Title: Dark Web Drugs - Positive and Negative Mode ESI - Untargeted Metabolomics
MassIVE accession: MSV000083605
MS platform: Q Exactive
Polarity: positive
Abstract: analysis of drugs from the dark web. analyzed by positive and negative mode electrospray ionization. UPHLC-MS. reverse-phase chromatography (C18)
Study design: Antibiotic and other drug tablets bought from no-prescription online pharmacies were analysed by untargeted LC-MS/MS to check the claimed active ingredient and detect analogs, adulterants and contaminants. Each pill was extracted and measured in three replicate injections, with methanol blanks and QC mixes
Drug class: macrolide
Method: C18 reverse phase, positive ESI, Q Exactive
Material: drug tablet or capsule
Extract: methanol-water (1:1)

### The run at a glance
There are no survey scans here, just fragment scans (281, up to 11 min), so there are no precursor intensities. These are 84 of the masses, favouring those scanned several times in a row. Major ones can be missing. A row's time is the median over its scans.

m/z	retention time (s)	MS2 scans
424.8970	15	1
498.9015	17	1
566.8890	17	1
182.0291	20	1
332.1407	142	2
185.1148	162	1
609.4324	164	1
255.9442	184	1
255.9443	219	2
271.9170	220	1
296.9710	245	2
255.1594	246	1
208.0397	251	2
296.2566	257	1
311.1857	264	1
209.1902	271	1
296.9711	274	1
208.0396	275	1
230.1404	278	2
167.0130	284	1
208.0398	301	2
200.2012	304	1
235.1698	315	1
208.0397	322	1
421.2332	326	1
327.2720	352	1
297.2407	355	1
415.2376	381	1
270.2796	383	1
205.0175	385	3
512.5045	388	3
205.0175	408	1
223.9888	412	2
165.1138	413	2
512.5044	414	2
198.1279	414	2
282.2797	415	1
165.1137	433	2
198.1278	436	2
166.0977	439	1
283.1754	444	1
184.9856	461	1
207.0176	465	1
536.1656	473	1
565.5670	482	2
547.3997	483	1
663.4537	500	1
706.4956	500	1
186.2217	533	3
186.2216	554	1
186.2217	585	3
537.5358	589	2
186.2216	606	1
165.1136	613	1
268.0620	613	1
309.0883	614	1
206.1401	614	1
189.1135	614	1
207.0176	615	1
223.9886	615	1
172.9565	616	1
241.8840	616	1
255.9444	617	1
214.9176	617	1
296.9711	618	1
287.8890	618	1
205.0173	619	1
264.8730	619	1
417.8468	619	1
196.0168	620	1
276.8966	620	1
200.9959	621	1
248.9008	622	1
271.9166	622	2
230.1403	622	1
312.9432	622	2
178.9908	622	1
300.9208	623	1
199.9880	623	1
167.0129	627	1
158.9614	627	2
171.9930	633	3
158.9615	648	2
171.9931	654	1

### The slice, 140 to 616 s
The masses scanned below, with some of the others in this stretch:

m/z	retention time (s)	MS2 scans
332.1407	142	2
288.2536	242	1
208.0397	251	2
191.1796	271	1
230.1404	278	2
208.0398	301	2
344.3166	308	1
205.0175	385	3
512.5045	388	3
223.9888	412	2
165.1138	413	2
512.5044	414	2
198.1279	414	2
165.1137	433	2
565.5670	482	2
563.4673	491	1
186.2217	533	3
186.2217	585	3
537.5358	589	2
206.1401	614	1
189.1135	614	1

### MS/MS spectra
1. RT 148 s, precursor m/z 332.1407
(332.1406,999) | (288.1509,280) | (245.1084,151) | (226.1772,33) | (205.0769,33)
C17H19FN3O3+; most likely C17H18FN3O3 as [M+H]+. No structure assigned. Likely class: Quinolines and derivatives.
Peak formulas, by exact mass: m/z 205.0769 C11H10FN2O+ loss of C6H9NO2; m/z 245.1084 C14H14FN2O+ loss of C3H5NO2; m/z 288.1509 C16H19FN3O+ loss of CO2; m/z 332.1406 C17H19FN3O3+ (precursor)

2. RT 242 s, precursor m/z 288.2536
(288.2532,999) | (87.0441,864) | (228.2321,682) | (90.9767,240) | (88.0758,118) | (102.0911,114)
C16H34NO3+; most likely C16H33NO3 as [M+H]+. No structure assigned.
Chance of each structure for C16H33NO3 [M+H]+: CCCCCCCCCCN(CCO)CCOC(C)=O (in silico) (20%); other (80%)
Peak formulas, by exact mass: m/z 87.0441 C4H7O2+; m/z 88.0758 C4H10NO+; m/z 102.0911 C5H12NO+ loss of C11H22O2; m/z 228.2321 C14H30NO+ loss of C2H4O2; m/z 288.2532 C16H34NO3+ (precursor)

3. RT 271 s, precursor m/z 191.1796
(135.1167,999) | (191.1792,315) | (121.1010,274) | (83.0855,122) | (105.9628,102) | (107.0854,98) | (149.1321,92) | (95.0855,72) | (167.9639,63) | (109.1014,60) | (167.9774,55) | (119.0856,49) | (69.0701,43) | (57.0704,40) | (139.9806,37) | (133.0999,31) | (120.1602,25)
Composition C14H23+; not identified further.
Peak formulas, by exact mass: m/z 69.0701 C5H9+ loss of C9H14; m/z 83.0855 C6H11+ loss of C8H12; m/z 95.0855 C7H11+ loss of C7H12; m/z 107.0854 C8H11+ loss of C6H12; m/z 109.1014 C8H13+ loss of C6H10; m/z 119.0856 C9H11+ loss of C5H12; m/z 121.1010 C9H13+ loss of C5H10; m/z 135.1167 C10H15+ loss of C4H8; m/z 149.1321 C11H17+ loss of C3H6; m/z 191.1792 C14H23+ (precursor)

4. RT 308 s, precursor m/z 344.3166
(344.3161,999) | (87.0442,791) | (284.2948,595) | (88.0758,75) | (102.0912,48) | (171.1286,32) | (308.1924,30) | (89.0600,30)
C20H42NO3+; most likely C20H41NO3 as [M+H]+. No structure assigned.
Chance of each structure for C20H41NO3 [M+H]+: CCCCCCCCCCCCCCN(CCO)CCOC(C)=O (in silico) (19%); other (81%)
Peak formulas, by exact mass: m/z 87.0442 C4H7O2+; m/z 88.0758 C4H10NO+; m/z 102.0912 C5H12NO+; m/z 284.2948 C18H38NO+ loss of C2H4O2; m/z 344.3161 C20H42NO3+ (precursor)

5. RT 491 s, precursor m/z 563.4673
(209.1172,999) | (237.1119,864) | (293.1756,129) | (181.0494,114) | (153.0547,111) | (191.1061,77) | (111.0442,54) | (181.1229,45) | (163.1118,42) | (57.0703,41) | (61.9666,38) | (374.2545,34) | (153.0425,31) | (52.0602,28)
C35H63O5+; most likely C35H62O5 as [M+H]+. No structure assigned.
Peak formulas, by exact mass: m/z 57.0703 C4H9+; m/z 111.0442 C6H7O2+; m/z 153.0547 C8H9O3+; m/z 163.1118 C11H15O+; m/z 181.0494 C9H9O4+; m/z 181.1229 C11H17O2+; m/z 191.1061 C12H15O2+; m/z 209.1172 C12H17O3+; m/z 237.1119 C13H17O4+; m/z 293.1756 C17H25O4+

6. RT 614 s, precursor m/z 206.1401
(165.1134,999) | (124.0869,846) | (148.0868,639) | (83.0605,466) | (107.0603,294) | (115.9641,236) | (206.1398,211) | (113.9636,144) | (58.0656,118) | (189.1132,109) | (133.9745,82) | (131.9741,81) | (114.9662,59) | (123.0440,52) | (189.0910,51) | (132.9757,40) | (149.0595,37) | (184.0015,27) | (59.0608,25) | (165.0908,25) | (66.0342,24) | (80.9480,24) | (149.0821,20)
Composition C10H16N5+; not identified further.
Peak formulas, by exact mass: m/z 58.0656 C3H8N+ loss of C7H8N4; m/z 83.0605 C4H7N2+ loss of C6H9N3; m/z 107.0603 C6H7N2+ loss of C4H9N3; m/z 124.0869 C6H10N3+ loss of C4H6N2; m/z 148.0868 C8H10N3+ loss of C2H6N2; m/z 165.1134 C8H13N4+ loss of C2H3N; m/z 189.1132 C10H13N4+ loss of NH3; m/z 206.1398 C10H16N5+ (precursor)

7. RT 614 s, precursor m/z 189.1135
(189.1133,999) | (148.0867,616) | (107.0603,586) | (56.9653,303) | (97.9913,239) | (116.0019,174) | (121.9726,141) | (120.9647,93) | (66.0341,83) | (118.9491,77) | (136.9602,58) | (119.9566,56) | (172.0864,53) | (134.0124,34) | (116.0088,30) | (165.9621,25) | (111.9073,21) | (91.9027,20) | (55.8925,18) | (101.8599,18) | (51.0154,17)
Composition C10H13N4+; not identified further.
Peak formulas, by exact mass: m/z 66.0341 C4H4N+ loss of C6H9N3; m/z 107.0603 C6H7N2+ loss of C4H6N2; m/z 148.0867 C8H10N3+ loss of C2H3N; m/z 172.0864 C10H10N3+ loss of NH3; m/z 189.1133 C10H13N4+ (precursor)

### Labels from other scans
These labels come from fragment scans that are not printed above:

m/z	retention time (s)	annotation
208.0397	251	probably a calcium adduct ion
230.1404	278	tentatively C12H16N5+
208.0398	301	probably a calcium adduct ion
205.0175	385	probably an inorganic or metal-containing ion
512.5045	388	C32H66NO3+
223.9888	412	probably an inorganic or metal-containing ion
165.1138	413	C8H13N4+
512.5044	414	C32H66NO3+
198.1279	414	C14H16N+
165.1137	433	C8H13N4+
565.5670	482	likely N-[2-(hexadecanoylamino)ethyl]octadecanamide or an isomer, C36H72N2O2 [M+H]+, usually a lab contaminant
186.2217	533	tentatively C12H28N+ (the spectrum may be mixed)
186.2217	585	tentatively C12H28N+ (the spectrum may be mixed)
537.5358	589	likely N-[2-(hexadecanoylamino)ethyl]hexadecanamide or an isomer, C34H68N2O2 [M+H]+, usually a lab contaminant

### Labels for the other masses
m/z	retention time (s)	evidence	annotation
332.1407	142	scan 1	probably C17H18FN3O3 [M+H]+
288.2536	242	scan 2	probably C16H33NO3 [M+H]+
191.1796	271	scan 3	C14H23+
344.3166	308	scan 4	probably C20H41NO3 [M+H]+
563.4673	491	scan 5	probably C35H62O5 [M+H]+
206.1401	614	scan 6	C10H16N5+
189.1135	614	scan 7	C10H13N4+